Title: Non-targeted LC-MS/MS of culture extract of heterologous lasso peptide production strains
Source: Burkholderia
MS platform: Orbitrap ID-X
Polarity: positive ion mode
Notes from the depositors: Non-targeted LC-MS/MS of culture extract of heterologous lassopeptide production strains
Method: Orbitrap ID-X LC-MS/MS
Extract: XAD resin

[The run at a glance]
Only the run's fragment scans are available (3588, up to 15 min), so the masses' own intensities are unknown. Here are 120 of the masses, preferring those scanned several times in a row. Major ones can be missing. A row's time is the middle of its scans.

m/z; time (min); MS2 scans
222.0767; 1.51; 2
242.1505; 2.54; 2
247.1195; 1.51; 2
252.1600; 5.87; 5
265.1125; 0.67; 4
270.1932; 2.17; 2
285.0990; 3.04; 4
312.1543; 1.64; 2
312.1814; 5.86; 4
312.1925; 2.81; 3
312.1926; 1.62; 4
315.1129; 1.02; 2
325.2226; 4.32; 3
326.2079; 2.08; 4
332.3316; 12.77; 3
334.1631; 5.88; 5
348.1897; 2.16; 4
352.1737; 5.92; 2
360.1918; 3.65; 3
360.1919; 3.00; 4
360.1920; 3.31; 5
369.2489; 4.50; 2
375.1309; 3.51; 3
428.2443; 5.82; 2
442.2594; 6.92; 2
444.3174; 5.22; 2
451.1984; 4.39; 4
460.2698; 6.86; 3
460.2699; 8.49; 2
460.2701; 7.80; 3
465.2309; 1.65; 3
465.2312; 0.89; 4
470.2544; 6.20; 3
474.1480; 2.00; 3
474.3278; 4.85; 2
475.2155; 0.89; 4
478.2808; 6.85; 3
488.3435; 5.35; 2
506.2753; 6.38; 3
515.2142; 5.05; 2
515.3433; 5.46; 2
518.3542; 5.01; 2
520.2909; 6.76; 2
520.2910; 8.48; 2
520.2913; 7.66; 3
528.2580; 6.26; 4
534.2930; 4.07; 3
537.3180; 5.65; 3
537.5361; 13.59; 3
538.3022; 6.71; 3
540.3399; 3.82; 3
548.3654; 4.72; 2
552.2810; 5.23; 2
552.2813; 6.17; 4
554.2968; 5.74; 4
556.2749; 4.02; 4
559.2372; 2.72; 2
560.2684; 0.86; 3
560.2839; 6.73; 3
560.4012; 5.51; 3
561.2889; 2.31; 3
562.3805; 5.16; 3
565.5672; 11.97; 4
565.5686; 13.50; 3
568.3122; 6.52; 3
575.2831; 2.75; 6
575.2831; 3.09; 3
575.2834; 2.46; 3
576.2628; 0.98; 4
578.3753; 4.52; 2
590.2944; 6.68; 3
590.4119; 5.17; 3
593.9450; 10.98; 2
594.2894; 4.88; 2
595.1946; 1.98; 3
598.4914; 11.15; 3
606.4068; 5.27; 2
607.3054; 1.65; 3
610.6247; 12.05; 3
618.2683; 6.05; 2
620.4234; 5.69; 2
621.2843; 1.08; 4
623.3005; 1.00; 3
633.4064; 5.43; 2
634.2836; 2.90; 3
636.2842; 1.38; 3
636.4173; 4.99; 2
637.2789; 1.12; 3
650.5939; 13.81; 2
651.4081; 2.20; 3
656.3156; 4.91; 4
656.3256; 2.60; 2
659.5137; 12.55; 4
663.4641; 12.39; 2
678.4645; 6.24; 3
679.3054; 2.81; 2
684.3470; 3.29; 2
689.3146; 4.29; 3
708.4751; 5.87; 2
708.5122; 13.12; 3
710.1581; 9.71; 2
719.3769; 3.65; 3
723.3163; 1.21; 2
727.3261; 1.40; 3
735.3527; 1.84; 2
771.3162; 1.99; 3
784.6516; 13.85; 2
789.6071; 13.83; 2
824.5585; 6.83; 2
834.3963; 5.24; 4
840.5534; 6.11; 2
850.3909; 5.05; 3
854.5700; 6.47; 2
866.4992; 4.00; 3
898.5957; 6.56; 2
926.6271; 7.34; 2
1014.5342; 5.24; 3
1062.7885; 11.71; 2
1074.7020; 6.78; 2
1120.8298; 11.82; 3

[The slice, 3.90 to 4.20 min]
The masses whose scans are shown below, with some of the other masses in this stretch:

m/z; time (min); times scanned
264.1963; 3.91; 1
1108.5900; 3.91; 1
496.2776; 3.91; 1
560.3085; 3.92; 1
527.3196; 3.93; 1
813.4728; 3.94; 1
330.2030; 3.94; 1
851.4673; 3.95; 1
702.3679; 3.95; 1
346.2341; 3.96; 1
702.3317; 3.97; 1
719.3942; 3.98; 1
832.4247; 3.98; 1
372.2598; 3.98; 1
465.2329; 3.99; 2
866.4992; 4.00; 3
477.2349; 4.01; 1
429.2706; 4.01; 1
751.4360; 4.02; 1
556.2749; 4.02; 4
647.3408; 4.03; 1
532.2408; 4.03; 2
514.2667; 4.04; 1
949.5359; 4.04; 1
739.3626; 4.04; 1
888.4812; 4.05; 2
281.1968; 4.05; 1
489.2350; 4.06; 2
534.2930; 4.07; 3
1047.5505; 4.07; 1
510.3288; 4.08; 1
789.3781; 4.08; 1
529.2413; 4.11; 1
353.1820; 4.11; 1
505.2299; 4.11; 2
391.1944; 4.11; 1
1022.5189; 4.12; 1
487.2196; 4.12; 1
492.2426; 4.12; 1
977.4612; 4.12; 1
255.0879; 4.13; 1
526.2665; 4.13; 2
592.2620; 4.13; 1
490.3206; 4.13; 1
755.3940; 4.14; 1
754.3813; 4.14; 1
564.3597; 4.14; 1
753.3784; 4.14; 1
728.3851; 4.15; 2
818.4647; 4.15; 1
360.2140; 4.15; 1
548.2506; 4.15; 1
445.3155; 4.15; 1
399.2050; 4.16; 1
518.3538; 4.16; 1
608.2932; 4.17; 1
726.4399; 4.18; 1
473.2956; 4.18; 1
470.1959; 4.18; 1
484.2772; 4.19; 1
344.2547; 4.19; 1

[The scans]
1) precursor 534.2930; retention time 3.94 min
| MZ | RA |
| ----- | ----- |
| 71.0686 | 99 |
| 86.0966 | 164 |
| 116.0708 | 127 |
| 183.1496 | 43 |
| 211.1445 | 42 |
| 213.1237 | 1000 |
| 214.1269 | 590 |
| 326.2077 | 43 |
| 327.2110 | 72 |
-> Likely formula C26H39N5O7 ([M+H]+, ion C26H40N5O7+).
Fragment ions:
  326.2077 C16H28N3O4+
  213.1237 C10H17N2O3+
  211.1445 C11H19N2O2+
  183.1496 C10H19N2O+
  116.0708 C5H10NO2+
  86.0966 C5H12N+

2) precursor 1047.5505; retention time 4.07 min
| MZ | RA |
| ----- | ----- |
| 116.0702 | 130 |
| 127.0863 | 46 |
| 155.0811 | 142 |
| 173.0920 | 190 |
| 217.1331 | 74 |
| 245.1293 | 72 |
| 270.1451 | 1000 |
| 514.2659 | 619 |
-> By mass alone: 173.0920 C7H13N2O3+, 155.0811 C7H11N2O2+, 116.0702 C5H10NO2+. No confident formula. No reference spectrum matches.

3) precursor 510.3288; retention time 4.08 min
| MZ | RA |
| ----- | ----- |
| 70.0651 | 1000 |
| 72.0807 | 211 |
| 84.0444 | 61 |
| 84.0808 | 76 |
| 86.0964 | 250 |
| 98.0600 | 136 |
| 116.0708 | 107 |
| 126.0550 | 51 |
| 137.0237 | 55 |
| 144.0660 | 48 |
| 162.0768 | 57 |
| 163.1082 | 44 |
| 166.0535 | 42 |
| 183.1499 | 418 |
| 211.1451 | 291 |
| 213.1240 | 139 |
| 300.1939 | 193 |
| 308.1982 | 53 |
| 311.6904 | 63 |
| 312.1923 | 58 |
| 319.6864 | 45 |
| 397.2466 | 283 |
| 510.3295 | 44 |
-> Likely formula C25H43N5O6 ([M+H]+, ion C25H44N5O6+). Class: Polypeptides.
Fragment ions:
  510.3295 precursor
  312.1923 C15H26N3O4+
  213.1240 C10H17N2O3+
  211.1451 C11H19N2O2+
  183.1499 C10H19N2O+
  163.1082 C6H15N2O3+
  144.0660 C6H10NO3+
  137.0237 C7H5O3+
  126.0550 C6H8NO2+
  116.0708 C5H10NO2+
  98.0600 C5H8NO+
  86.0964 C5H12N+
  84.0808 C5H10N+
  84.0444 C4H6NO+
  72.0807 C4H10N+
  70.0651 C4H8N+

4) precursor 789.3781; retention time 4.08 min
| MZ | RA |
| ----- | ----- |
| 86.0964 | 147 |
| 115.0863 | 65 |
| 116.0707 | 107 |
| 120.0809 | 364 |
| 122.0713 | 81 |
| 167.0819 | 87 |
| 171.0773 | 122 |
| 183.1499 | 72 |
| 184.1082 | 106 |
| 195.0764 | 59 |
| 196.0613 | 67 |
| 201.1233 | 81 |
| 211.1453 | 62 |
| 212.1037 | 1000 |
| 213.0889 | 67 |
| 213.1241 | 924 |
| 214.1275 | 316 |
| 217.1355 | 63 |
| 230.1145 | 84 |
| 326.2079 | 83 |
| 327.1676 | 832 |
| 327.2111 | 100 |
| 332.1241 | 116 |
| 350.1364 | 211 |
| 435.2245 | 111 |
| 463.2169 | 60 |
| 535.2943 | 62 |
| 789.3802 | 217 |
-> Likely formula C36H52N8O12 ([M+H]+, ion C36H53N8O12+). Class: Polypeptides.
Fragment ions:
  789.3802 precursor
  463.2169 C21H35O11+
  350.1364 C17H16N7O2+
  332.1241 C16H18N3O5+
  327.1676 C15H19N8O+
  213.1241 C10H17N2O3+
  213.0889 C10H9N6+
  212.1037 C9H14N3O3+
  201.1233 C9H17N2O3+
  195.0764 C9H11N2O3+
  184.1082 C8H14N3O2+
  183.1499 C10H19N2O+
  171.0773 C7H11N2O3+
  167.0819 C8H11N2O2+
  122.0713 C6H8N3+
  120.0809 C8H10N+
  116.0707 C5H10NO2+
  115.0863 C5H11N2O+
  86.0964 C5H12N+

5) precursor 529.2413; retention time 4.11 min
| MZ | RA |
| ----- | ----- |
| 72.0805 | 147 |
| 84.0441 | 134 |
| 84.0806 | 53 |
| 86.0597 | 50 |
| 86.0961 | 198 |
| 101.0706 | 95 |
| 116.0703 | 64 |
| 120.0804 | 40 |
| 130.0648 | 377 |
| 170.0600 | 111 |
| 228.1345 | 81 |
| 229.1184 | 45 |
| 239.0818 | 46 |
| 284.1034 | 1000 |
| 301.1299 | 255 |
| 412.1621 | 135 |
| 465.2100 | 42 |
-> Likely formula C25H32N6O7 ([M+H]+, ion C25H33N6O7+).
Fragment ions:
  465.2100 C20H29N6O7+ (loss of C5H4)
  412.1621 C20H22N5O5+
  301.1299 C15H17N4O3+
  284.1034 C15H14N3O3+
  239.0818 C14H11N2O2+
  229.1184 C10H17N2O4+
  228.1345 C10H18N3O3+
  170.0600 C11H8NO+
  130.0648 C9H8N+
  120.0804 C8H10N+
  116.0703 C5H10NO2+
  101.0706 C4H9N2O+
  86.0961 C5H12N+
  86.0597 C4H8NO+
  84.0806 C5H10N+
  84.0441 C4H6NO+
  72.0805 C4H10N+

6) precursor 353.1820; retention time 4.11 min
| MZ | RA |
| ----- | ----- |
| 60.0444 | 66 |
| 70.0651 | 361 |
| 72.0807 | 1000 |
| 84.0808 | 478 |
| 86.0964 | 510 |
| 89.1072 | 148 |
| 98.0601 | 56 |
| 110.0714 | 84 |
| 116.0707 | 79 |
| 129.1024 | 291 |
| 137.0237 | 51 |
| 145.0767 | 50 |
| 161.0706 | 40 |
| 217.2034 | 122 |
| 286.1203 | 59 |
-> By mass alone: 129.1024 C6H13N2O+, 116.0707 C5H10NO2+, 110.0714 C5H8N3+, 98.0601 C5H8NO+, 89.1072 C4H13N2+, 86.0964 C5H12N+, 84.0808 C5H10N+, 72.0807 C4H10N+, 70.0651 C4H8N+, 60.0444 C2H6NO+. Possible markers: 86.0964 (leucine or isoleucine immonium), 84.0808 (lysine or pipecolate immonium), 70.0651 (proline immonium). No confident formula. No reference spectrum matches.

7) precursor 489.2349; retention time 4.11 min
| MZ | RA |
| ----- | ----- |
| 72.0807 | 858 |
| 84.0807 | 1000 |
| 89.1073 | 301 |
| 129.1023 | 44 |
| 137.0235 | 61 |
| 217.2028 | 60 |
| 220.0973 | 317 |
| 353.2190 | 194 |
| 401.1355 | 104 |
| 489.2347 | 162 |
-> [M+H]+ of C24H32N4O7, probably Cepaciachelin, NCCCCNC(=O)C(CCCCNC(=O)c1cccc(O)c1O)NC(=O)c1cccc(O)c1O. Class: Benzene and substituted derivatives.
Fragment ions:
  489.2347 precursor
  401.1355 C20H21N2O7+ (loss of C4H12N2)
  353.2190 C17H29N4O4+
  220.0973 C12H14NO3+
  217.2028 C10H25N4O+
  137.0235 C7H5O3+
  129.1023 C6H13N2O+
  89.1073 C4H13N2+
  84.0807 C5H10N+
  72.0807 C4H10N+
Chance of each structure for C24H32N4O7 [M+H]+:
  Cepaciachelin, NCCCCNC(=O)C(CCCCNC(=O)c1cccc(O)c1O)NC(=O)c1cccc(O)c1O, p=0.73
  not listed, p=0.27

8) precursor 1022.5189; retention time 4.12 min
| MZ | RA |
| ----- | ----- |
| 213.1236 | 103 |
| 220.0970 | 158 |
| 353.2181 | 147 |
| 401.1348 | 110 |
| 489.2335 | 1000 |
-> Tentative composition C50H72N9O14+. This ion alone may not settle the call.
Fragment ions:
  220.0970 C12H14NO3+
  213.1236 C10H17N2O3+

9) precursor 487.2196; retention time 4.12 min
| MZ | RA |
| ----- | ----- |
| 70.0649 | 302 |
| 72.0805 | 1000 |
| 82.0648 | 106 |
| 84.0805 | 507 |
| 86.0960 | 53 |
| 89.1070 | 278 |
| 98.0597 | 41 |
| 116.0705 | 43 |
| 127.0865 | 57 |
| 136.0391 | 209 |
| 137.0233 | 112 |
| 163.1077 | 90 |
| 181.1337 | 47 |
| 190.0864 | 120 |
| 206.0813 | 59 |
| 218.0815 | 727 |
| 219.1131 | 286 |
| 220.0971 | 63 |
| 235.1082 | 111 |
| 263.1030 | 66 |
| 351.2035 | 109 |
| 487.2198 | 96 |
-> Likely formula C24H30N4O7 ([M+H]+, ion C24H31N4O7+). Class: Benzene and substituted derivatives.
Fragment ions:
  487.2198 precursor
  351.2035 C17H27N4O4+
  263.1030 C13H15N2O4+
  235.1082 C12H15N2O3+
  220.0971 C12H14NO3+
  219.1131 C12H15N2O2+
  218.0815 C12H12NO3+
  206.0813 C11H12NO3+
  190.0864 C11H12NO2+
  181.1337 C10H17N2O+
  163.1077 C6H15N2O3+
  137.0233 C7H5O3+
  136.0391 C7H6NO2+
  127.0865 C6H11N2O+
  116.0705 C5H10NO2+
  98.0597 C5H8NO+
  89.1070 C4H13N2+
  86.0960 C5H12N+
  84.0805 C5H10N+
  82.0648 C5H8N+
  72.0805 C4H10N+
  70.0649 C4H8N+

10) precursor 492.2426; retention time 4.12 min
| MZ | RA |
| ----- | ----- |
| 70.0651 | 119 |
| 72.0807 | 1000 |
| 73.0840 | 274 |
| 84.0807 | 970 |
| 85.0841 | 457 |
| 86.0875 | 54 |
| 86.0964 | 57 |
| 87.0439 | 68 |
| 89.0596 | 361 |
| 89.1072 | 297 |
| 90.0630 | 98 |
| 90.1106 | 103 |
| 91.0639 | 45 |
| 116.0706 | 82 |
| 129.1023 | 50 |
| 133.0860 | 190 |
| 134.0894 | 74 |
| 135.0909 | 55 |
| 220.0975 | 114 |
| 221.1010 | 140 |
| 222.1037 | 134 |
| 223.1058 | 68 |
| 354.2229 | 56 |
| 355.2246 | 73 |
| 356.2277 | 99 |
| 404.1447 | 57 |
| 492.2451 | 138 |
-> By mass alone: 129.1023 C6H13N2O+, 116.0706 C5H10NO2+, 89.1072 C4H13N2+, 89.0596 C4H9O2+, 87.0439 C4H7O2+, 86.0964 C5H12N+, 84.0807 C5H10N+, 72.0807 C4H10N+, 70.0651 C4H8N+. Possible markers: 89.0596 (polyethylene glycol unit), 84.0807 (lysine or pipecolate immonium). No confident formula. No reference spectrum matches.

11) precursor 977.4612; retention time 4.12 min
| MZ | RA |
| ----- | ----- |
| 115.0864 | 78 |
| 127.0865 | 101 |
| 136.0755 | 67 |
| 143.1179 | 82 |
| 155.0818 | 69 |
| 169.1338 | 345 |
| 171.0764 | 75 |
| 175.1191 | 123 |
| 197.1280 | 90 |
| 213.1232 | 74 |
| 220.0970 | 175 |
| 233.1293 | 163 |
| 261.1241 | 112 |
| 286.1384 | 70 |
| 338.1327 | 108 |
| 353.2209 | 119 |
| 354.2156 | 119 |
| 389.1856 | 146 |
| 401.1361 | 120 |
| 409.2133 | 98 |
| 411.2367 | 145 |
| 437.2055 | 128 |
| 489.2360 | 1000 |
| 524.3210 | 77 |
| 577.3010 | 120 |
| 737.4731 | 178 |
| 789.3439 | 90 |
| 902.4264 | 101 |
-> Comes out with scan 7, and the two masses fit one molecule, C24H32N4O7, as [M+H]+ there and [2M+H]+ here. Without that clue: The ion at 489.2360 would be the monomer if this is a proton-bound dimer. Losses from the precursor: C2H5NO2 to 902.4264. By mass alone: 171.0764 C7H11N2O3+, 169.1338 C9H17N2O+, 155.0818 C7H11N2O2+, 143.1179 C7H15N2O+, 136.0755 C8H10NO+, 127.0865 C6H11N2O+, 115.0864 C5H11N2O+. No confident formula. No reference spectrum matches.

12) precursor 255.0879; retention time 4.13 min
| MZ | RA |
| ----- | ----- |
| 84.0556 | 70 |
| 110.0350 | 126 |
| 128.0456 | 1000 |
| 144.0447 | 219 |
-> The ion is C13H11N4O2+. Class: Indoles and derivatives.
Fragment ions:
  144.0447 C9H6NO+
  128.0456 C4H6N3O2+
  110.0350 C4H4N3O+
  84.0556 C3H6N3+

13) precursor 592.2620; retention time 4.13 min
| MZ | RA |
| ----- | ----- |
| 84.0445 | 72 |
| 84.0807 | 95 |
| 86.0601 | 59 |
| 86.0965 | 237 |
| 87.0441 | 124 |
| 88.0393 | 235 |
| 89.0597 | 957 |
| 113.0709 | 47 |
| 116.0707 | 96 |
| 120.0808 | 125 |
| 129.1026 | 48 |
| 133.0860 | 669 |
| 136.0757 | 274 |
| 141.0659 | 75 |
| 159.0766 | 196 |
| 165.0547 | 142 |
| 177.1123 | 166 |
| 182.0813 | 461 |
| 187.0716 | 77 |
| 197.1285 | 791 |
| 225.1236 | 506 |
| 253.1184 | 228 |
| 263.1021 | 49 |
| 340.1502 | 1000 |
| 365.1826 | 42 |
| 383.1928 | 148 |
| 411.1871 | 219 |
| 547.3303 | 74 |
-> Likely formula C27H37N5O10 ([M+H]+, ion C27H38N5O10+). A better scan would help confirm this.
Fragment ions:
  411.1871 C18H27N4O7+
  383.1928 C17H27N4O6+
  365.1826 C17H25N4O5+
  340.1502 C15H22N3O6+
  263.1021 C13H15N2O4+
  253.1184 C12H17N2O4+
  225.1236 C11H17N2O3+
  197.1285 C10H17N2O2+
  187.0716 C7H11N2O4+
  182.0813 C9H12NO3+
  177.1123 C8H17O4+
  165.0547 C9H9O3+
  159.0766 C6H11N2O3+
  141.0659 C6H9N2O2+
  136.0757 C8H10NO+
  129.1026 C6H13N2O+
  120.0808 C8H10N+
  116.0707 C5H10NO2+
  113.0709 C5H9N2O+
  89.0597 C4H9O2+
  88.0393 C3H6NO2+
  87.0441 C4H7O2+
  86.0965 C5H12N+
  86.0601 C4H8NO+
  84.0807 C5H10N+
  84.0445 C4H6NO+

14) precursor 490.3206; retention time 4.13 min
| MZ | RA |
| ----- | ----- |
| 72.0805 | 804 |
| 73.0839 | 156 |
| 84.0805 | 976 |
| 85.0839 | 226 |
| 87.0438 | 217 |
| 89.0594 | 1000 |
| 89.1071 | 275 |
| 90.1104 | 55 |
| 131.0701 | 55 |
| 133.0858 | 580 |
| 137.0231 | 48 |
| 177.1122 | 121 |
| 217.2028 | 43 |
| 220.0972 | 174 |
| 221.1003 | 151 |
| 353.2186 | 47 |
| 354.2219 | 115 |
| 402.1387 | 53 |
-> By mass alone: 131.0701 C6H11O3+, 89.1071 C4H13N2+, 89.0594 C4H9O2+, 87.0438 C4H7O2+, 84.0805 C5H10N+, 72.0805 C4H10N+. Possible markers: 89.0594 (polyethylene glycol unit), 84.0805 (lysine or pipecolate immonium). No confident formula. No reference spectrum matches.

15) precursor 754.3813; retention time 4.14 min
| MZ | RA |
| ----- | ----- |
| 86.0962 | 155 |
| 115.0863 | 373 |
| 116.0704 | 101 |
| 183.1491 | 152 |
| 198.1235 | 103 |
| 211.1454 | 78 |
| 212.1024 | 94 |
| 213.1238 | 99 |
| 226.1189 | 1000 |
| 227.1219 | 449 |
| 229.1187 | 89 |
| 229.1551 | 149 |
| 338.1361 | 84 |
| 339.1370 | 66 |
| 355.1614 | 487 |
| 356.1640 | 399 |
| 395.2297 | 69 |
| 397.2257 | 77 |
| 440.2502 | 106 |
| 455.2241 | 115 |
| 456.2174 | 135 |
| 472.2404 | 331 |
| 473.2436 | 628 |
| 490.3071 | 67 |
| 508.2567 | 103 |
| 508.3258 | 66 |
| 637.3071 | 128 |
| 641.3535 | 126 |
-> Likely formula C33H52N8O12 ([M+H]+, ion C33H53N8O12+). The selected precursor is its M+1 isotope peak.

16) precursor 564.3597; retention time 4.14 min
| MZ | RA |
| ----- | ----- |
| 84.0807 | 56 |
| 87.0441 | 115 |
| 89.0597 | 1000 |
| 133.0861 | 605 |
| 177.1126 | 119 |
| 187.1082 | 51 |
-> The ion is C24H54NO13+. Class: Organooxygen compounds.
Fragment ions:
  177.1126 C8H17O4+
  89.0597 C4H9O2+
  87.0441 C4H7O2+

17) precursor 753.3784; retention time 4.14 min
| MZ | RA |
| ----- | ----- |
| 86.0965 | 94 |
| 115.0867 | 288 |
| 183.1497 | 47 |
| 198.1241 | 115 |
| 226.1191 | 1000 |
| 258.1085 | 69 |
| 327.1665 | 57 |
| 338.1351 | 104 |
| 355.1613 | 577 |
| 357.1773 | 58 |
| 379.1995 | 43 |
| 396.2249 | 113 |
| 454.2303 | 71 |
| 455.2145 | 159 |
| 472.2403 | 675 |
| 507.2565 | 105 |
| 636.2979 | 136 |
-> Likely formula C33H52N8O12 ([M+H]+, ion C33H53N8O12+).
Fragment ions:
  636.2979 C28H42N7O10+
  454.2303 C20H32N5O7+
  396.2249 C18H30N5O5+
  379.1995 C19H23N8O+
  355.1613 C15H23N4O6+
  327.1665 C14H23N4O5+
  258.1085 C10H16N3O5+
  226.1191 C10H16N3O3+
  198.1241 C9H16N3O2+
  183.1497 C10H19N2O+
  115.0867 C5H11N2O+
  86.0965 C5H12N+

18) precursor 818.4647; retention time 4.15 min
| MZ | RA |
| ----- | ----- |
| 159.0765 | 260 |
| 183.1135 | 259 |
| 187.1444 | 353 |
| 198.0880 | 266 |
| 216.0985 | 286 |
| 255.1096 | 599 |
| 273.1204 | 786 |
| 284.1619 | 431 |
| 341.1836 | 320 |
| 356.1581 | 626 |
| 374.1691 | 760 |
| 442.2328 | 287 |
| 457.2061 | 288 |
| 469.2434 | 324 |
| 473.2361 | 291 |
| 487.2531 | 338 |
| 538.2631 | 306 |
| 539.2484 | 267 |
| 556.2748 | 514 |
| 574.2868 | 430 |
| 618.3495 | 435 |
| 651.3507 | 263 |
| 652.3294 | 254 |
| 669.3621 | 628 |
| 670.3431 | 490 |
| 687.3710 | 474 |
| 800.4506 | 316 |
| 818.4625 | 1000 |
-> Losses from the precursor: H2O to 800.4506. By mass alone: 159.0765 C6H11N2O3+. No confident formula. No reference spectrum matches.

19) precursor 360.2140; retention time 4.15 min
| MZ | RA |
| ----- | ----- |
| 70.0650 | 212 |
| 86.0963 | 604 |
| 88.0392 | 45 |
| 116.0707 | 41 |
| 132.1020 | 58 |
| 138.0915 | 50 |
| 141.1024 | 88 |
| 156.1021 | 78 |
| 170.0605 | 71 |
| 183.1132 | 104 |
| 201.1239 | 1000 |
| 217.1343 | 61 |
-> Likely formula C16H29N3O6 ([M+H]+, ion C16H30N3O6+). Class: Polypeptides.
Fragment ions:
  217.1343 C13H17N2O+
  201.1239 C9H17N2O3+
  183.1132 C9H15N2O2+
  170.0605 C11H8NO+
  156.1021 C8H14NO2+
  141.1024 C7H13N2O+
  138.0915 C8H12NO+
  132.1020 C6H14NO2+
  116.0707 C5H10NO2+
  88.0392 C3H6NO2+
  86.0963 C5H12N+
  70.0650 C4H8N+
Chance of each structure for C16H29N3O6 [M+H]+:
  Asp-Ile-Ile, CCC(C)C(NC(=O)C(NC(=O)C(N)CC(=O)O)C(C)CC)C(=O)O, p=0.11
  Asp-Leu-Ile, CCC(C)C(NC(=O)C(CC(C)C)NC(=O)C(N)CC(=O)O)C(=O)O, p=0.08
  Asp-Leu-Leu, CC(C)CC(NC(=O)C(CC(C)C)NC(=O)C(N)CC(=O)O)C(=O)O, p=0.07
  Asp-Ile-Leu, CCC(C)C(NC(=O)C(N)CC(=O)O)C(=O)NC(CC(C)C)C(=O)O, p=0.07
  not listed, p=0.67

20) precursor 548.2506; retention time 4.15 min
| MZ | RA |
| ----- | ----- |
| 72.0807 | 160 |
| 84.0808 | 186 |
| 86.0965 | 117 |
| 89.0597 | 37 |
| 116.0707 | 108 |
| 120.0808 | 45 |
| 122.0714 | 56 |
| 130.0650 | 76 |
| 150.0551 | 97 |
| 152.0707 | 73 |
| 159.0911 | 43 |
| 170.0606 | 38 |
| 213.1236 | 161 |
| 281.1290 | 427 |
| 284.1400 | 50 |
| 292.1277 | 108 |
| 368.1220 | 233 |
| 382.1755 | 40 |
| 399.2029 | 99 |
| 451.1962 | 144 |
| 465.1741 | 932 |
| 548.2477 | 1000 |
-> By mass alone: 152.0707 C8H10NO2+, 130.0650 C9H8N+, 122.0714 C6H8N3+, 116.0707 C5H10NO2+, 86.0965 C5H12N+, 84.0808 C5H10N+, 72.0807 C4H10N+. Possible markers: 84.0808 (lysine or pipecolate immonium). No confident formula. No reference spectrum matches.

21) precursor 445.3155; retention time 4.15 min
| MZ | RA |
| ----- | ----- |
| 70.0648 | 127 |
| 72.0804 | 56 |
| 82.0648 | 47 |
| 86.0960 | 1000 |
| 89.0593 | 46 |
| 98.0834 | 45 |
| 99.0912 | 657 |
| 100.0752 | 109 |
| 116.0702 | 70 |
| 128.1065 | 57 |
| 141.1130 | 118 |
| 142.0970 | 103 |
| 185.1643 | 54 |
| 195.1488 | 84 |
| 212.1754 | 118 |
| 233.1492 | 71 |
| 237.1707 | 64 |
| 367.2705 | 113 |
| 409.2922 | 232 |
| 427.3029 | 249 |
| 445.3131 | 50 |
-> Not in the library, but it fragments like leupeptin (CC(=O)NC(CC(C)C)C(=O)NC(CC(C)C)C(=O)NC(C=O)CCCN=C(N)N) offset by +18.0106 = +H2O. That gives C20H41N6O5+. Most simply water added: a hydrated form, or a less dehydrated ion of the same compound, position undetermined. Treat the relationship as a lead only.
Fragment ions:
  445.3131 precursor
  427.3029 C20H39N6O4+ (loss of H2O)
  409.2922 C20H37N6O3+ (loss of 2 H2O)
  367.2705 C19H35N4O3+ (loss of CH6N2O2)
  212.1754 C11H22N3O+
  195.1488 C11H19N2O+
  185.1643 C10H21N2O+
  142.0970 C6H12N3O+
  141.1130 C6H13N4+
  128.1065 C7H14NO+
  100.0752 C5H10NO+
  99.0912 C5H11N2+
  86.0960 C5H12N+
  82.0648 C5H8N+

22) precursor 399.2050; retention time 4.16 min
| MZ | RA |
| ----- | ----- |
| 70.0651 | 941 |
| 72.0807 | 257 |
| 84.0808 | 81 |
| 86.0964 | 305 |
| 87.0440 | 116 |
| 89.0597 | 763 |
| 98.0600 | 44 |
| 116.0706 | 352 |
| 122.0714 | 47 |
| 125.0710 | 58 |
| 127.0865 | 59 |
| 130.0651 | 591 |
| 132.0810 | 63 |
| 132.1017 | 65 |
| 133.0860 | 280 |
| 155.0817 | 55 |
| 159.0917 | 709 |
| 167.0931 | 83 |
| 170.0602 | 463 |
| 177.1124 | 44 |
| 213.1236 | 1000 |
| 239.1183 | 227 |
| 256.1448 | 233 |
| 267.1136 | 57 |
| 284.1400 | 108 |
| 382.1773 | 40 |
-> [M+H]+ of C21H26N4O4; probably NC(Cc1c[nH]c2ccccc12)C(=O)N1CCCC1C(=O)N1CCCC1C(=O)O or a near isomer. Class: Polypeptides.
Fragment ions:
  382.1773 C21H24N3O4+ (loss of NH3)
  284.1400 C16H18N3O2+
  267.1136 C16H15N2O2+
  256.1448 C15H18N3O+
  239.1183 C15H15N2O+
  213.1236 C10H17N2O3+
  170.0602 C11H8NO+
  167.0931 C7H11N4O+
  159.0917 C10H11N2+
  155.0817 C7H11N2O2+
  132.1017 C6H14NO2+
  132.0810 C9H10N+
  130.0651 C9H8N+
  127.0865 C6H11N2O+
  125.0710 C6H9N2O+
  122.0714 C6H8N3+
  116.0706 C5H10NO2+
  98.0600 C5H8NO+
  87.0440 C4H7O2+
  86.0964 C5H12N+
  84.0808 C5H10N+
  72.0807 C4H10N+
  70.0651 C4H8N+

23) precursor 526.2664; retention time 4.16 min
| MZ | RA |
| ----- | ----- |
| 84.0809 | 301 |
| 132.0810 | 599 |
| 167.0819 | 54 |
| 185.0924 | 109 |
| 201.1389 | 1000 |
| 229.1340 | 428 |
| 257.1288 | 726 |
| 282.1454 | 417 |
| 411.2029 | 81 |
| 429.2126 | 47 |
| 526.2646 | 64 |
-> Tentative composition C25H37N5NaO6+. This ion alone may not settle the call.
Fragment ions:
  526.2646 precursor
  429.2126 C22H29N4O5+ (loss of C3H8NNaO)
  411.2029 C22H27N4O4+
  282.1454 C13H20N3O4+
  257.1288 C15H17N2O2+
  229.1340 C14H17N2O+
  201.1389 C13H17N2+
  185.0924 C8H13N2O3+
  167.0819 C8H11N2O2+
  132.0810 C9H10N+
  84.0809 C5H10N+

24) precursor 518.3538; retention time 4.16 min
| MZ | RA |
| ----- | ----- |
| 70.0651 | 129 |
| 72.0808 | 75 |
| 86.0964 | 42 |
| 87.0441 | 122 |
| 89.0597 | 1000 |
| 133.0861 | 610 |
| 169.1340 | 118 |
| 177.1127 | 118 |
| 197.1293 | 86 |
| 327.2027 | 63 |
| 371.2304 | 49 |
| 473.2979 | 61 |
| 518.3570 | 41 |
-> Likely formula C23H48O11 ([M+NH4]+, ion C23H52NO11+). Class: Organooxygen compounds. A better scan would help confirm this.
Fragment ions:
  518.3570 precursor
  177.1127 C8H17O4+
  89.0597 C4H9O2+
  87.0441 C4H7O2+

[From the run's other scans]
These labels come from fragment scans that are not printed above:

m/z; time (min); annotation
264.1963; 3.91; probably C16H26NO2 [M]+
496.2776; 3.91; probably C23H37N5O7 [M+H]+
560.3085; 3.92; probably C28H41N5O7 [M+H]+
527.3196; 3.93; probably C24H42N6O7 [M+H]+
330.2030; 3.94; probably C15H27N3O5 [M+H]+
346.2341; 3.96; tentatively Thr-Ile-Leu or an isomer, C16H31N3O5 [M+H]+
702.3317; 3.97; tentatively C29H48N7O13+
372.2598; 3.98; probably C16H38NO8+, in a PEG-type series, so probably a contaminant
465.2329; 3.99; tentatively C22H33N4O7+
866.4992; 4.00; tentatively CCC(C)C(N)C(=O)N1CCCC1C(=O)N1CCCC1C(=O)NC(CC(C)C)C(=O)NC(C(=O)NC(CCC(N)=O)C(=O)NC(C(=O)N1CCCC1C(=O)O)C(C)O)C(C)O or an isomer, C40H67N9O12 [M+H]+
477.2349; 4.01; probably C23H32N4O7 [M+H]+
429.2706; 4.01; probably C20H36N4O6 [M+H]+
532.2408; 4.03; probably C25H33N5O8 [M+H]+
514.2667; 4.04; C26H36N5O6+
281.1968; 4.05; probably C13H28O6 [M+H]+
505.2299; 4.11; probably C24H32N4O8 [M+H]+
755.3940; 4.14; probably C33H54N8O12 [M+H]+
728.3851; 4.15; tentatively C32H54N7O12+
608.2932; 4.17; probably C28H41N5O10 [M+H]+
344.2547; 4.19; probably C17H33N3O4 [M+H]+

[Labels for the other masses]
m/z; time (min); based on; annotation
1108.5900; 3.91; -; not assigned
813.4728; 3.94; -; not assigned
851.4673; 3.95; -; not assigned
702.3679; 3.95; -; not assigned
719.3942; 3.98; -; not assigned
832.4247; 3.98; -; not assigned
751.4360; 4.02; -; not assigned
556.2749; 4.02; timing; probably [M+Na]+ of the molecule that gives 534.2930 (C26H39N5O7)
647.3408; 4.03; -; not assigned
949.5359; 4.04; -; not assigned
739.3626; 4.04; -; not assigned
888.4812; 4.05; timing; probably [M+Na]+ of the molecule that gives 866.4992 (C40H67N9O12)
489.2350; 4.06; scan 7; likely Cepaciachelin, C24H32N4O7 [M+H]+
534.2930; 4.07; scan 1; probably C26H39N5O7 [M+H]+
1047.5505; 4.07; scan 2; not assigned
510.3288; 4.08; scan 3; probably C25H43N5O6 [M+H]+
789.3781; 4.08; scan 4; probably C36H52N8O12 [M+H]+
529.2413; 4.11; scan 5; probably C25H32N6O7 [M+H]+
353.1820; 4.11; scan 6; not assigned
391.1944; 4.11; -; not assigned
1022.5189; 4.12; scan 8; tentatively C50H72N9O14+
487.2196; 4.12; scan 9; probably C24H30N4O7 [M+H]+
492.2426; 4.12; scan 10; not assigned
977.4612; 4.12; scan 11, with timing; probably [2M+H]+ of the molecule that gives 489.2350 (likely Cepaciachelin)
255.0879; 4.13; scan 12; C13H11N4O2+
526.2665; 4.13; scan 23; tentatively C25H37N5NaO6+
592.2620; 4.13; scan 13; probably C27H37N5O10 [M+H]+
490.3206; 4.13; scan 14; not assigned
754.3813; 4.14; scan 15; perhaps an isotope peak of C33H53N8O12+
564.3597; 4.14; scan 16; C24H54NO13+
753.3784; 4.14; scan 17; probably C33H52N8O12 [M+H]+
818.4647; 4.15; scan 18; not assigned
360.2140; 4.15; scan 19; probably C16H29N3O6 [M+H]+
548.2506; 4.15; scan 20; not assigned
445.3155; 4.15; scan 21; C20H41N6O5+
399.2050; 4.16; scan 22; likely NC(Cc1c[nH]c2ccccc12)C(=O)N1CCCC1C(=O)N1CCCC1C(=O)O or an isomer, C21H26N4O4 [M+H]+
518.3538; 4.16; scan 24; probably C23H48O11 [M+NH4]+
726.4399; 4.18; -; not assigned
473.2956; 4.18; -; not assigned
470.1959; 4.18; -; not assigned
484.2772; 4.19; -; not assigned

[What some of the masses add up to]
- At 4.00 min, 2 masses probably come from one molecule, tentatively CCC(C)C(N)C(=O)N1CCCC1C(=O)N1CCCC1C(=O)NC(CC(C)C)C(=O)NC(C(=O)NC(CCC(N)=O)C(=O)NC(C(=O)N1CCCC1C(=O)O)C(C)O)C(C)O or an isomer (C40H67N9O12): 866.4992 [M+H]+ and 888.4812 [M+Na]+.
- At 4.06 min, 2 masses probably come from one molecule, likely Cepaciachelin (C24H32N4O7): 489.2350 [M+H]+ and 977.4612 [2M+H]+.
- At 4.07 min, 2 masses probably come from one molecule, C26H39N5O7: 534.2930 [M+H]+ and 556.2749 [M+Na]+.